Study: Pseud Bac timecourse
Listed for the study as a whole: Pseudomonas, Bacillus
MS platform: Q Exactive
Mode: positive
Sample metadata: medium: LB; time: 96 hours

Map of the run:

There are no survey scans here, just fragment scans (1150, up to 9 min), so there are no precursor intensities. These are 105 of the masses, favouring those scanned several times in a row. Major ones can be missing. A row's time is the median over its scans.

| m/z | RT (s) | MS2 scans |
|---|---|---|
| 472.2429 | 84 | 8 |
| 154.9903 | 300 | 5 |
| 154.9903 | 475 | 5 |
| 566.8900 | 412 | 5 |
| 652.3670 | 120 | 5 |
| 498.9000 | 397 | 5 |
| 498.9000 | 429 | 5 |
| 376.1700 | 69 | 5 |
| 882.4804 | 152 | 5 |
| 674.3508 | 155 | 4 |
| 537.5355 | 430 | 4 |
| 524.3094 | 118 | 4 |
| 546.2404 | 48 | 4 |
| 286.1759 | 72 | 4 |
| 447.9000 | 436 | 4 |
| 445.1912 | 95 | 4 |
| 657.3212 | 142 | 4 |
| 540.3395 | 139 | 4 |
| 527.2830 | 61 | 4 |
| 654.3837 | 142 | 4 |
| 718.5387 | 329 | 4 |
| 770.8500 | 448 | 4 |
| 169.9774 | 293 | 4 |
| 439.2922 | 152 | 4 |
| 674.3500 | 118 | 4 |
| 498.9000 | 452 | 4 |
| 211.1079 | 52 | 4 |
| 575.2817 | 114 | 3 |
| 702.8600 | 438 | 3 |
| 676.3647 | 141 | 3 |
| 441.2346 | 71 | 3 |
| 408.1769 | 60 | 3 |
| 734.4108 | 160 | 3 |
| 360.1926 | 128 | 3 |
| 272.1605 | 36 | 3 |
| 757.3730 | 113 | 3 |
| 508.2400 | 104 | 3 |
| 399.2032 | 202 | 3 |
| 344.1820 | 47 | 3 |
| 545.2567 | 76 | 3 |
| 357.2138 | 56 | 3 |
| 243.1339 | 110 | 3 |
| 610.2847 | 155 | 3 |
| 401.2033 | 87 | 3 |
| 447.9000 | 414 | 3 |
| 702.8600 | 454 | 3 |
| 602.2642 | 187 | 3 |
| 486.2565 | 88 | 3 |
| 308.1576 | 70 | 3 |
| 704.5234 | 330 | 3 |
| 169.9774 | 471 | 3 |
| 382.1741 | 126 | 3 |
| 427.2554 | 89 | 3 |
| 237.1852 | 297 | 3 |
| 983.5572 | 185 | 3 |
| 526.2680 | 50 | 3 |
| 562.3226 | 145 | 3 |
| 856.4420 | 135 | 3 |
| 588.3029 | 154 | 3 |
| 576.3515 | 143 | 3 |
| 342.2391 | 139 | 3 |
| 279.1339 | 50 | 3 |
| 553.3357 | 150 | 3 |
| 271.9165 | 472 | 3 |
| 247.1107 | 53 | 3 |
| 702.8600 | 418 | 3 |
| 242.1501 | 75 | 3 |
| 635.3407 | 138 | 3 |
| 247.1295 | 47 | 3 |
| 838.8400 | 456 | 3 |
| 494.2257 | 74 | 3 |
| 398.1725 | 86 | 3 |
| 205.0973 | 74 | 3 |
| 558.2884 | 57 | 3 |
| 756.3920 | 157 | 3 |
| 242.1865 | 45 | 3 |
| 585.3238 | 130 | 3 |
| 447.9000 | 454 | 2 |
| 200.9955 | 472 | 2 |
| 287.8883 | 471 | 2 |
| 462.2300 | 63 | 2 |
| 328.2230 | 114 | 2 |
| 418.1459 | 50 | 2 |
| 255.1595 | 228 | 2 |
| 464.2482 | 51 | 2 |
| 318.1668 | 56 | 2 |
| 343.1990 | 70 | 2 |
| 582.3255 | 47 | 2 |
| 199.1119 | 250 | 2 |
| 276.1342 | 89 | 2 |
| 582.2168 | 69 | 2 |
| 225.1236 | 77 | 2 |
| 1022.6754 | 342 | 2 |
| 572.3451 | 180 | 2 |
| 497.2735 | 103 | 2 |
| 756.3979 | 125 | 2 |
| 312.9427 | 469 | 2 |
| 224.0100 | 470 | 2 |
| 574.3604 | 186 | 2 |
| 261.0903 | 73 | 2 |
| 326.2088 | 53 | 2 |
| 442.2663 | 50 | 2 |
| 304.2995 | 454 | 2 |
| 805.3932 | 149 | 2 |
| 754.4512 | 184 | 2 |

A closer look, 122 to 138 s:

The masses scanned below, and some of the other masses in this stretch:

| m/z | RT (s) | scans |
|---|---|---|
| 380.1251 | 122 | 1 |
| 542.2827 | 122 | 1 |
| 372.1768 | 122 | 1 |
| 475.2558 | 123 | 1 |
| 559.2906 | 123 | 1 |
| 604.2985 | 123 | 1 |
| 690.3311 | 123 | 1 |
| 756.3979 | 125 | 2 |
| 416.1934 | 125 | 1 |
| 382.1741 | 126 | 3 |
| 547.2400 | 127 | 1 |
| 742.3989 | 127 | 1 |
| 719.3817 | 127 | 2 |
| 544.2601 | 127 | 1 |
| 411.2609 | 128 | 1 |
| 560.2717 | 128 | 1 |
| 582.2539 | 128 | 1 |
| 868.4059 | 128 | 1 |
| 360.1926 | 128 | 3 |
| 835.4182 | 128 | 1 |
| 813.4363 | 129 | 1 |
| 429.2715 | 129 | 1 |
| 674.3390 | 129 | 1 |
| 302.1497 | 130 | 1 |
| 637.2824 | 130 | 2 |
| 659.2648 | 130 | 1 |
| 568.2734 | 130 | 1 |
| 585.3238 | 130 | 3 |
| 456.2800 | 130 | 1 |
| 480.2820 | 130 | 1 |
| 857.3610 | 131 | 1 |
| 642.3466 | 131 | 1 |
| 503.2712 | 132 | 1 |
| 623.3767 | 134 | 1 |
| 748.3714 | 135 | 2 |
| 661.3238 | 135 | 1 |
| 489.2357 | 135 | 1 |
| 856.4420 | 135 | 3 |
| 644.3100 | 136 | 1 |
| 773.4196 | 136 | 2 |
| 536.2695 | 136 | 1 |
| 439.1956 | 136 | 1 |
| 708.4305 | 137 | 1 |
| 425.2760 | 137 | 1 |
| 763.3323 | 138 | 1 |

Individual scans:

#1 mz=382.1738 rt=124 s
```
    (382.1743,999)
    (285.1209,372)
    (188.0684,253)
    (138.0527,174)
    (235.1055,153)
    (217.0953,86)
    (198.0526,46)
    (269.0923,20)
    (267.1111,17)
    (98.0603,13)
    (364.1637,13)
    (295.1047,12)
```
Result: [M+Na]+ of C19H25N3O4; probably Phe-Pro-Pro, NC(Cc1ccccc1)C(=O)N1CCCC1C(=O)N1CCCC1C(=O)O or a near isomer.
Assigned peaks:
- 138.0527 C5H9NNaO2+
- 188.0684 C9H11NNaO2+
- 198.0526 C10H9NNaO2+
- 217.0953 C10H14N2NaO2+
- 235.1055 C10H16N2NaO3+
- 267.1111 C14H16N2NaO2+
- 269.0923 C15H13N2O3+
- 285.1209 C14H18N2NaO3+
- 382.1743 precursor

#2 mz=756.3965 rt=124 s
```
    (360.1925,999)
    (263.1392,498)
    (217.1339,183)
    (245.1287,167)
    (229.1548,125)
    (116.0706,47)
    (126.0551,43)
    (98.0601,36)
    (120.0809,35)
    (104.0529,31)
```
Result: Ion formula probably C37H54N7O10+. A better scan would help confirm this.
Assigned peaks:
- 116.0706 C5H10NO2+
- 126.0551 C6H8NO2+
- 217.1339 C13H17N2O+
- 229.1548 C11H21N2O3+
- 245.1287 C14H17N2O2+
- 263.1392 C14H19N2O3+

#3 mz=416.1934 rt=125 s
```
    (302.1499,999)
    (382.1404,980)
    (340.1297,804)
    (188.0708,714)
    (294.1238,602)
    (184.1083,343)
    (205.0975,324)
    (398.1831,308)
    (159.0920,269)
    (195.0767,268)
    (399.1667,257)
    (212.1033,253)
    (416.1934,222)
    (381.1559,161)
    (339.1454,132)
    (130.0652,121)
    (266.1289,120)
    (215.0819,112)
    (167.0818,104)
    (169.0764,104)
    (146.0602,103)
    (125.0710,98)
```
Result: [M+H]+ of C20H25N5O5; probably NC(=O)CC(N)C(=O)N1CCCC1C(=O)NC(Cc1c[nH]c2ccccc12)C(=O)O or a near isomer. Class: Carboxylic acids and derivatives.
Assigned peaks:
- 125.0710 C6H9N2O+
- 130.0652 C9H8N+
- 146.0602 C9H8NO+
- 159.0920 C10H11N2+
- 167.0818 C8H11N2O2+
- 169.0764 C11H9N2+
- 184.1083 C8H14N3O2+
- 188.0708 C11H10NO2+
- 195.0767 C9H11N2O3+
- 205.0975 C11H13N2O2+
- 212.1033 C9H14N3O3+
- 215.0819 C12H11N2O2+
- 266.1289 C16H16N3O+
- 294.1238 C17H16N3O2+
- 302.1499 C16H20N3O3+
- 339.1454 C18H19N4O3+
- 340.1297 C18H18N3O4+
- 381.1559 C20H21N4O4+
- 398.1831 C20H24N5O4+
- 399.1667 C20H23N4O5+
- 416.1934 precursor

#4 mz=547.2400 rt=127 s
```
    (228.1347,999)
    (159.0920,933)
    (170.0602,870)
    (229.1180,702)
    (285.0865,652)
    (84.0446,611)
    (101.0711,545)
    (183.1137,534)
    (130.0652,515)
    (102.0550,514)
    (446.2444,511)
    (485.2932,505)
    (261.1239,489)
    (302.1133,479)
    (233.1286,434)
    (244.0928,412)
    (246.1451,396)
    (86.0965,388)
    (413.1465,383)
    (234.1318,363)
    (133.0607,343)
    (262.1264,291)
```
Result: Ion formula probably C24H36N4NaO9+. Another ion of the same compound would help confirm this.
Assigned peaks:
- 84.0446 C4H6NO+
- 86.0965 C5H12N+
- 101.0711 C4H9N2O+
- 102.0550 C4H8NO2+
- 130.0652 C9H8N+
- 133.0607 C4H9N2O3+
- 159.0920 C10H11N2+
- 170.0602 C11H8NO+
- 228.1347 C10H18N3O3+
- 229.1180 C10H17N2O4+
- 233.1286 C13H17N2O2+
- 244.0928 C9H14N3O5+
- 246.1451 C10H20N3O4+
- 262.1264 C9H21NNaO6+
- 285.0865 C15H13N2O4+
- 302.1133 C15H16N3O4+

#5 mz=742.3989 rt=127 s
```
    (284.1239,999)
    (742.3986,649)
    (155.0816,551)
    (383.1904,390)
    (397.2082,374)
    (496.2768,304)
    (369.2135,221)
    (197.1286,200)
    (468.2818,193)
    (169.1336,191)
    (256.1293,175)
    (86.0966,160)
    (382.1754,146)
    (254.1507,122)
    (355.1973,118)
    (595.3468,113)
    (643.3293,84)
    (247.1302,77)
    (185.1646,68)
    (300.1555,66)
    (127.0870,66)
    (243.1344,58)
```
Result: [M+H]+ of C33H55N7O12; a weak lead is CCC(C)C(NC(=O)C(CCC(=O)O)NC(=O)CNC(=O)C1CCCN1C(=O)C(N)C(C)C)C(=O)NC(C(=O)NC(CCC(=O)O)C(=O)O)C(C)C or something close to it.
Assigned peaks:
- 86.0966 C5H12N+
- 127.0870 C6H11N2O+
- 155.0816 C7H11N2O2+
- 169.1336 C9H17N2O+
- 185.1646 C10H21N2O+
- 197.1286 C10H17N2O2+
- 254.1507 C12H20N3O3+
- 256.1293 C11H18N3O4+
- 284.1239 C12H18N3O5+
- 382.1754 C21H24N3O4+
- 643.3293 C28H47N6O11+
- 742.3986 precursor

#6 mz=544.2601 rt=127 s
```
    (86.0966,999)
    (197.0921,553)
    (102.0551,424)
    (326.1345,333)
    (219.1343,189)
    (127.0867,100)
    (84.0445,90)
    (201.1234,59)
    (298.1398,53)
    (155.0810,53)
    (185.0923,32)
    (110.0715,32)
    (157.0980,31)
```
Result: Likely formula C23H37N5O10 ([M+H]+, ion C23H38N5O10+).
Assigned peaks:
- 84.0445 C4H6NO+
- 86.0966 C5H12N+
- 102.0551 C4H8NO2+
- 127.0867 C6H11N2O+
- 155.0810 C7H11N2O2+
- 197.0921 C9H13N2O3+
- 201.1234 C9H17N2O3+
- 219.1343 C9H19N2O4+
- 298.1398 C13H20N3O5+
- 326.1345 C14H20N3O6+

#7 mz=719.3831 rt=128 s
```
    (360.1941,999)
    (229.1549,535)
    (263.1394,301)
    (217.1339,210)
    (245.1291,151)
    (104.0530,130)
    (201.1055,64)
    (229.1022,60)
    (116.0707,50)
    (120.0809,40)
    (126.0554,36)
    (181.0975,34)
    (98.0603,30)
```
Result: Likely formula C16H29N3O4S ([2M+H]+, ion C32H59N6O8S2+). Another ion of the same compound would help confirm this.
Assigned peaks:
- 104.0530 C4H10NS+
- 116.0707 C5H10NO2+
- 120.0809 C8H10N+
- 201.1055 C9H17N2OS+
- 217.1339 C13H17N2O+
- 229.1549 C11H21N2O3+
- 245.1291 C14H17N2O2+
- 263.1394 C14H19N2O3+

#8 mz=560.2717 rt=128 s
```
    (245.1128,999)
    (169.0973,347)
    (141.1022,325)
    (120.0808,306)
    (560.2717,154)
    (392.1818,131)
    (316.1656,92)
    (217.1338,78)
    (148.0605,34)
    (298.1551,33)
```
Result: [M+H]+ of C27H37N5O8; probably CC(N)C(=O)N1CCCC1C(=O)NC(Cc1ccccc1)C(=O)N1CCCC1C(=O)NC(CCC(=O)O)C(=O)O or a near isomer. Class: Polypeptides.
Assigned peaks:
- 120.0808 C8H10N+
- 141.1022 C7H13N2O+
- 169.0973 C8H13N2O2+
- 217.1338 C13H17N2O+
- 245.1128 C10H17N2O5+
- 316.1656 C17H22N3O3+
- 392.1818 C19H26N3O6+
- 560.2717 precursor

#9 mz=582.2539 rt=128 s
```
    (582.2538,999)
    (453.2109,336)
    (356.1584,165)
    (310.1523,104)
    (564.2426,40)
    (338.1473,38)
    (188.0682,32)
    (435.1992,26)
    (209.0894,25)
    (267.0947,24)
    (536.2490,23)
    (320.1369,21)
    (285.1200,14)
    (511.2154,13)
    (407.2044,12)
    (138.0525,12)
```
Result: Elutes with scan 8, and together they fit one molecule, C27H37N5O8, as [M+H]+ there and [M+Na]+ here. [M+Na]+ of C27H37N5O8; probably CC(N)C(=O)N1CCCC1C(=O)NC(Cc1ccccc1)C(=O)N1CCCC1C(=O)NC(CCC(=O)O)C(=O)O or a near isomer.
Assigned peaks:
- 188.0682 C9H11NNaO2+
- 209.0894 C8H14N2NaO3+
- 453.2109 C22H30N4NaO5+
- 536.2490 C26H35N5NaO6+
- 564.2426 C27H35N5NaO7+
- 582.2538 precursor

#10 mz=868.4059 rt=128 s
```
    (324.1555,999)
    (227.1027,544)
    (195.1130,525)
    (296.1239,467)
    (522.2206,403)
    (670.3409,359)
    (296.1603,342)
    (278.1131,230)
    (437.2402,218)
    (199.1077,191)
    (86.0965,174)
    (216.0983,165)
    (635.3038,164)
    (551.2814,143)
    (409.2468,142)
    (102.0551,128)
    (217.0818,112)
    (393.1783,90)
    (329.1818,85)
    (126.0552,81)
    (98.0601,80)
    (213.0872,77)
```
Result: Likely formula C37H57N9O15 ([M+H]+, ion C37H58N9O15+).
Assigned peaks:
- 86.0965 C5H12N+
- 98.0601 C5H8NO+
- 102.0551 C4H8NO2+
- 126.0552 C6H8NO2+
- 195.1130 C10H15N2O2+
- 199.1077 C9H15N2O3+
- 213.0872 C9H13N2O4+
- 216.0983 C8H14N3O4+
- 217.0818 C8H13N2O5+
- 227.1027 C10H15N2O4+
- 278.1131 C13H16N3O4+
- 296.1239 C13H18N3O5+
- 296.1603 C14H22N3O4+

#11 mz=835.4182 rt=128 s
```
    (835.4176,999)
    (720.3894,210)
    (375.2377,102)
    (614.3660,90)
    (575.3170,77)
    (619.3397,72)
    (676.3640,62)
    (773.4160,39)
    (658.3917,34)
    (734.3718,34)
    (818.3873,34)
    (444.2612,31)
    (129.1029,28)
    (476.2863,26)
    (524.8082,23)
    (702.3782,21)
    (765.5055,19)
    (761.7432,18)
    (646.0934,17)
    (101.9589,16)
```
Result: Likely formula C36H60N8O13 ([M+Na]+, ion C36H60N8NaO13+). Another ion of the same compound would help confirm this.
Assigned peaks:
- 129.1029 C6H13N2O+
- 720.3894 C32H55N7NaO10+
- 773.4160 C35H58N8NaO10+
- 818.3873 C36H57N7NaO13+
- 835.4176 precursor

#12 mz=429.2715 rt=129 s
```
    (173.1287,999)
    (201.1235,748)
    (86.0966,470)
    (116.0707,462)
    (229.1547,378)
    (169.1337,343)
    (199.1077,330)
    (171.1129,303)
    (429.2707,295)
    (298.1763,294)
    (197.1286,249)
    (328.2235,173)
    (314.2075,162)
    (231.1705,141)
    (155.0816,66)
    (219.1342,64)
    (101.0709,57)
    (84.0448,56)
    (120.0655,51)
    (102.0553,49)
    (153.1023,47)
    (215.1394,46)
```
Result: Likely formula C20H36N4O6 ([M+H]+, ion C20H37N4O6+).
Assigned peaks:
- 84.0448 C4H6NO+
- 86.0966 C5H12N+
- 101.0709 C4H9N2O+
- 102.0553 C4H8NO2+
- 116.0707 C5H10NO2+
- 120.0655 C4H10NO3+
- 153.1023 C8H13N2O+
- 155.0816 C7H11N2O2+
- 169.1337 C9H17N2O+
- 171.1129 C8H15N2O2+
- 173.1287 C8H17N2O2+
- 197.1286 C10H17N2O2+
- 199.1077 C9H15N2O3+
- 201.1235 C9H17N2O3+
- 215.1394 C10H19N2O3+
- 219.1342 C9H19N2O4+
- 229.1547 C11H21N2O3+
- 231.1705 C11H23N2O3+
- 298.1763 C14H24N3O4+
- 314.2075 C15H28N3O4+
- 328.2235 C16H30N3O4+
- 429.2707 precursor

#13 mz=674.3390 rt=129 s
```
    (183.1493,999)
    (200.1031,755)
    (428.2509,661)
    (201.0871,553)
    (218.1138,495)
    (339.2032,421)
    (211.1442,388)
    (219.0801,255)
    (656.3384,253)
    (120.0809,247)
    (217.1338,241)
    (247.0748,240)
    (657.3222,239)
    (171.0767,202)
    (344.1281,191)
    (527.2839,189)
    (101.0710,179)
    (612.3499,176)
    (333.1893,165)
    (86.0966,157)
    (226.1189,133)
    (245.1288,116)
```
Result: Fragments with one fitting formula: 171.0767 C7H11N2O3+, 120.0809 C8H10N+, 101.0710 C4H9N2O+, 86.0966 C5H12N+.

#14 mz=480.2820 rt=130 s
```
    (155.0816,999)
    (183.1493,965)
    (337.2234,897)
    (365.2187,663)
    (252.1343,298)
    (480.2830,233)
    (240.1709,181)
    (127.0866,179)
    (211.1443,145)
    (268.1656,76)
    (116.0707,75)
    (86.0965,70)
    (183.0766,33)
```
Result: [M+H]+ of C23H37N5O6; a weak lead is CCC(C)C(NC(=O)C1CCCN1C(=O)CNC(=O)C1CCCN1)C(=O)N1CCCC1C(=O)O or something close to it. Class: Polypeptides.
Assigned peaks:
- 86.0965 C5H12N+
- 116.0707 C5H10NO2+
- 127.0866 C6H11N2O+
- 155.0816 C7H11N2O2+
- 183.1493 C10H19N2O+
- 211.1443 C11H19N2O2+
- 240.1709 C12H22N3O2+
- 252.1343 C12H18N3O3+
- 268.1656 C13H22N3O3+
- 337.2234 C17H29N4O3+
- 365.2187 C18H29N4O4+
- 480.2830 precursor

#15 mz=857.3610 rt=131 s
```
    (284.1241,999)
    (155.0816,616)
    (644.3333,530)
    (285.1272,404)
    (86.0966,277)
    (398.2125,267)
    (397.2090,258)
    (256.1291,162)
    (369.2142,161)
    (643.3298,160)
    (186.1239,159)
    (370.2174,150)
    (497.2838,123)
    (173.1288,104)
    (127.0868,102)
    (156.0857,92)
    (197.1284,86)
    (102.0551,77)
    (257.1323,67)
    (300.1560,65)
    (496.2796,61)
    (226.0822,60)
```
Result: Fragments with one fitting formula: 173.1288 C8H17N2O2+, 155.0816 C7H11N2O2+, 127.0868 C6H11N2O+, 102.0551 C4H8NO2+, 86.0966 C5H12N+.

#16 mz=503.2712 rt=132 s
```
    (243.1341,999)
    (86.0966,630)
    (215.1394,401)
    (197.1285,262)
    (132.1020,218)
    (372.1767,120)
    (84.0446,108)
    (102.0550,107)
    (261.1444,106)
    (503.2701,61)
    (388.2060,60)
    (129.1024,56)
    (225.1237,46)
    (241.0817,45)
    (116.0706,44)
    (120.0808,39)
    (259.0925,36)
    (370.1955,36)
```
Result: [M+H]+ of C22H38N4O9; a weak lead is CC(C)CC(N)C(=O)NC(CCC(=O)O)C(=O)NC(CCC(=O)O)C(=O)NC(CC(C)C)C(=O)O or something close to it. Class: Polypeptides.
Ranked candidates for C22H38N4O9 [M+H]+:
- CC(C)CC(N)C(=O)NC(CCC(=O)O)C(=O)NC(CCC(=O)O)C(=O)NC(CC(C)C)C(=O)O, p=34%
- other, p=66%
Assigned peaks:
- 84.0446 C4H6NO+
- 86.0966 C5H12N+
- 102.0550 C4H8NO2+
- 116.0706 C5H10NO2+
- 129.1024 C6H13N2O+
- 132.1020 C6H14NO2+
- 197.1285 C10H17N2O2+
- 215.1394 C10H19N2O3+
- 225.1237 C11H17N2O3+
- 241.0817 C10H13N2O5+
- 243.1341 C11H19N2O4+
- 261.1444 C11H21N2O5+
- 372.1767 C16H26N3O7+
- 503.2701 precursor

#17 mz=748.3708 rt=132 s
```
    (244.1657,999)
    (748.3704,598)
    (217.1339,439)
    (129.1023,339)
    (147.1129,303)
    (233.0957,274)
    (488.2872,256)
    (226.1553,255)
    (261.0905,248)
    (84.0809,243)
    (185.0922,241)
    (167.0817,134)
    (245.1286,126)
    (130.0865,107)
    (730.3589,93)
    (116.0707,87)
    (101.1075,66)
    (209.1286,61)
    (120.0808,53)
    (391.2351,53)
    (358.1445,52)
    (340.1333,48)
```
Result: [M+H]+ of C35H53N7O9S; probably CSCCC(NC(=O)C(N)CCC(=O)O)C(=O)N1CCCC1C(=O)NC(Cc1ccccc1)C(=O)N1CCCC1C(=O)NC(CCCCN)C(=O)O or a near isomer. Class: Polypeptides.
Assigned peaks:
- 84.0809 C5H10N+
- 101.1075 C5H13N2+
- 116.0707 C5H10NO2+
- 120.0808 C8H10N+
- 129.1023 C6H13N2O+
- 130.0865 C6H12NO2+
- 147.1129 C6H15N2O2+
- 167.0817 C8H11N2O2+
- 185.0922 C8H13N2O3+
- 209.1286 C11H17N2O2+
- 217.1339 C13H17N2O+
- 226.1553 C11H20N3O2+
- 244.1657 C11H22N3O3+
- 245.1286 C14H17N2O2+
- 391.2351 C20H31N4O4+
- 730.3589 C35H52N7O8S+
- 748.3704 precursor

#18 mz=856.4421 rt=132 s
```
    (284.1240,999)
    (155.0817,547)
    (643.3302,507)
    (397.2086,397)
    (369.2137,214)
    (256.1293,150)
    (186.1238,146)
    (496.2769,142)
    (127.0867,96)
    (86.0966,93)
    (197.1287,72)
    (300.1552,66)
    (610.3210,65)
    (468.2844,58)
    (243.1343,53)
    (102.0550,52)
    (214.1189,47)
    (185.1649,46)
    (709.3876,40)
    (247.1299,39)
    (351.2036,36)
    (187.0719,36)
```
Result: Likely formula C37H61N9O14 ([M+H]+, ion C37H62N9O14+). Class: Carboxylic acids and derivatives.
Assigned peaks:
- 86.0966 C5H12N+
- 102.0550 C4H8NO2+
- 127.0867 C6H11N2O+
- 155.0817 C7H11N2O2+
- 185.1649 C10H21N2O+
- 186.1238 C8H16N3O2+
- 197.1287 C10H17N2O2+
- 214.1189 C9H16N3O3+
- 256.1293 C11H18N3O4+
- 284.1240 C12H18N3O5+
- 300.1552 C13H22N3O5+

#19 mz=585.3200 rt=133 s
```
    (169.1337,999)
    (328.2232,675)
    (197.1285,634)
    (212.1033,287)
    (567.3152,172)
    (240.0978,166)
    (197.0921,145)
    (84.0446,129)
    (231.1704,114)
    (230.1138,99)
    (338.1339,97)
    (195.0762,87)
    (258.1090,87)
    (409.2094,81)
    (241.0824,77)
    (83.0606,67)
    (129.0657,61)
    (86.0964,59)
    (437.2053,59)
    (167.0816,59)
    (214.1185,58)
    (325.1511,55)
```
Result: Fragments with one fitting formula: 169.1337 C9H17N2O+, 167.0816 C8H11N2O2+, 129.0657 C5H9N2O2+, 86.0964 C5H12N+, 84.0446 C4H6NO+, 83.0606 C4H7N2+.

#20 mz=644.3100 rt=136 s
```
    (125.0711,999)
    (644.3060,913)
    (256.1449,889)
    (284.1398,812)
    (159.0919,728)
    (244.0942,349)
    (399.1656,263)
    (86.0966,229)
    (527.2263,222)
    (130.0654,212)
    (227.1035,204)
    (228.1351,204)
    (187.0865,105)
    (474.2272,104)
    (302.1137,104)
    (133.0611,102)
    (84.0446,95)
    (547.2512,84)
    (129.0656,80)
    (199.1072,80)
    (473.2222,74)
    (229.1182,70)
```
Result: Fragments with one fitting formula: 159.0919 C10H11N2+, 130.0654 C9H8N+, 129.0656 C5H9N2O2+, 125.0711 C6H9N2O+, 86.0966 C5H12N+, 84.0446 C4H6NO+.

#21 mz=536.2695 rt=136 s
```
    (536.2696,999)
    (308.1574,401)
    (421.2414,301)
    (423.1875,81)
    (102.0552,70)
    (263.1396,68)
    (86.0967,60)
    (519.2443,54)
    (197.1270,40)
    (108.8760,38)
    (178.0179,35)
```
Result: Likely formula C23H39N5O8 ([M+Na]+, ion C23H39N5NaO8+). Class: Polypeptides.
Assigned peaks:
- 86.0967 C5H12N+
- 102.0552 C4H8NO2+
- 421.2414 C19H34N4NaO5+
- 519.2443 C23H36N4NaO8+
- 536.2696 precursor

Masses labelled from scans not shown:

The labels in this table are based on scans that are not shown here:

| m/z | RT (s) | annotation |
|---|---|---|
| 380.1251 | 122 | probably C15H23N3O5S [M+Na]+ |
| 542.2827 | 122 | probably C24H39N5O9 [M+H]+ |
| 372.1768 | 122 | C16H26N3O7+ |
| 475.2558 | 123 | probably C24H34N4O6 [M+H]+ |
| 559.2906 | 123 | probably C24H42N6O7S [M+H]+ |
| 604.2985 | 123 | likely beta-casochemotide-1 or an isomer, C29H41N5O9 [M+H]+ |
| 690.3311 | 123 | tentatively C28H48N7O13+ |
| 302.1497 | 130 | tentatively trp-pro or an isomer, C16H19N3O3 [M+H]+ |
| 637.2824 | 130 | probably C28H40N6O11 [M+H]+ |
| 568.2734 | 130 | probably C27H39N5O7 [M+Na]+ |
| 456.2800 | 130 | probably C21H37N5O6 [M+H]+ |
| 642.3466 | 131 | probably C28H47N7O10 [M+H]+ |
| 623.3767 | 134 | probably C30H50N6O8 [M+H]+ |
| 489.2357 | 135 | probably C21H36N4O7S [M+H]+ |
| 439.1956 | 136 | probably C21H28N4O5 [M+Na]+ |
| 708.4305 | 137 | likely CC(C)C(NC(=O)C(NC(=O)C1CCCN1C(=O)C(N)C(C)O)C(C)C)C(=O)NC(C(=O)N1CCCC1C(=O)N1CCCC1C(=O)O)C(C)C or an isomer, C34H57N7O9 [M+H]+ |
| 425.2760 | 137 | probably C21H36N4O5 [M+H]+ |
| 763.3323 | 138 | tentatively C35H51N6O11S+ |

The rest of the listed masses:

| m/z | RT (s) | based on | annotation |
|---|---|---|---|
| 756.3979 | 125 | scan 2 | tentatively C37H54N7O10+ |
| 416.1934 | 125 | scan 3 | likely NC(=O)CC(N)C(=O)N1CCCC1C(=O)NC(Cc1c[nH]c2ccccc12)C(=O)O or an isomer, C20H25N5O5 [M+H]+ |
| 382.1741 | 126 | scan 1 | likely Phe-Pro-Pro or an isomer, C19H25N3O4 [M+Na]+ |
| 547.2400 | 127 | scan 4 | tentatively C24H36N4NaO9+ |
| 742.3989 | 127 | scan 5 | tentatively CCC(C)C(NC(=O)C(CCC(=O)O)NC(=O)CNC(=O)C1CCCN1C(=O)C(N)C(C)C)C(=O)NC(C(=O)NC(CCC(=O)O)C(=O)O)C(C)C or an isomer, C33H55N7O12 [M+H]+ |
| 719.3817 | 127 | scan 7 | probably C16H29N3O4S [2M+H]+ |
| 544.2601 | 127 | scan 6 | probably C23H37N5O10 [M+H]+ |
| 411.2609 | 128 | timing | probably [M+H-H2O]+ of the molecule that gives 429.2715 (C20H36N4O6) |
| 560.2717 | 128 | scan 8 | likely CC(N)C(=O)N1CCCC1C(=O)NC(Cc1ccccc1)C(=O)N1CCCC1C(=O)NC(CCC(=O)O)C(=O)O or an isomer, C27H37N5O8 [M+H]+ |
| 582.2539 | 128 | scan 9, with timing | probably [M+Na]+ of the molecule that gives 560.2717 (C27H37N5O8) |
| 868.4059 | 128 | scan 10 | probably C37H57N9O15 [M+H]+ |
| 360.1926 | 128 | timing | probably [M+H]+ of the molecule that gives 382.1741 (likely Phe-Pro-Pro or an isomer) |
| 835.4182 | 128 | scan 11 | probably C36H60N8O13 [M+Na]+ |
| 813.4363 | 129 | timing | probably [M+H]+ of the molecule that gives 835.4182 (C36H60N8O13) |
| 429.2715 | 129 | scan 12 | probably C20H36N4O6 [M+H]+ |
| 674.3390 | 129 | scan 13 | unknown |
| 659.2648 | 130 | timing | probably [M+Na]+ of the molecule that gives 637.2824 (C28H40N6O11) |
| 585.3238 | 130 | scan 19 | unknown |
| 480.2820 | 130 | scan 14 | tentatively CCC(C)C(NC(=O)C1CCCN1C(=O)CNC(=O)C1CCCN1)C(=O)N1CCCC1C(=O)O or an isomer, C23H37N5O6 [M+H]+ |
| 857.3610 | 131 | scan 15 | unknown |
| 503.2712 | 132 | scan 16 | tentatively CC(C)CC(N)C(=O)NC(CCC(=O)O)C(=O)NC(CCC(=O)O)C(=O)NC(CC(C)C)C(=O)O or an isomer, C22H38N4O9 [M+H]+ |
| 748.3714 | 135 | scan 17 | likely CSCCC(NC(=O)C(N)CCC(=O)O)C(=O)N1CCCC1C(=O)NC(Cc1ccccc1)C(=O)N1CCCC1C(=O)NC(CCCCN)C(=O)O or an isomer, C35H53N7O9S [M+H]+ |
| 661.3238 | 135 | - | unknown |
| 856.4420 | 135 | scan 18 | probably C37H61N9O14 [M+H]+ |
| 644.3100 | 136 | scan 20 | unknown |
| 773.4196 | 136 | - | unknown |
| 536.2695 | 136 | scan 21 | probably C23H39N5O8 [M+Na]+ |

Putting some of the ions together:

- At 126 s, 2 masses probably come from one molecule, likely Phe-Pro-Pro or an isomer (C19H25N3O4): 382.1741 [M+Na]+ and 360.1926 [M+H]+.
- At 128 s, 2 masses probably come from one molecule, likely CC(N)C(=O)N1CCCC1C(=O)NC(Cc1ccccc1)C(=O)N1CCCC1C(=O)NC(CCC(=O)O)C(=O)O or an isomer (C27H37N5O8): 560.2717 [M+H]+ and 582.2539 [M+Na]+.
- At 128 s, 2 masses probably come from one molecule, C36H60N8O13: 835.4182 [M+Na]+ and 813.4363 [M+H]+.
- At 129 s, 2 masses probably come from one molecule, C20H36N4O6: 429.2715 [M+H]+ and 411.2609 [M+H-H2O]+.
- At 130 s, 2 masses probably come from one molecule, C28H40N6O11: 637.2824 [M+H]+ and 659.2648 [M+Na]+.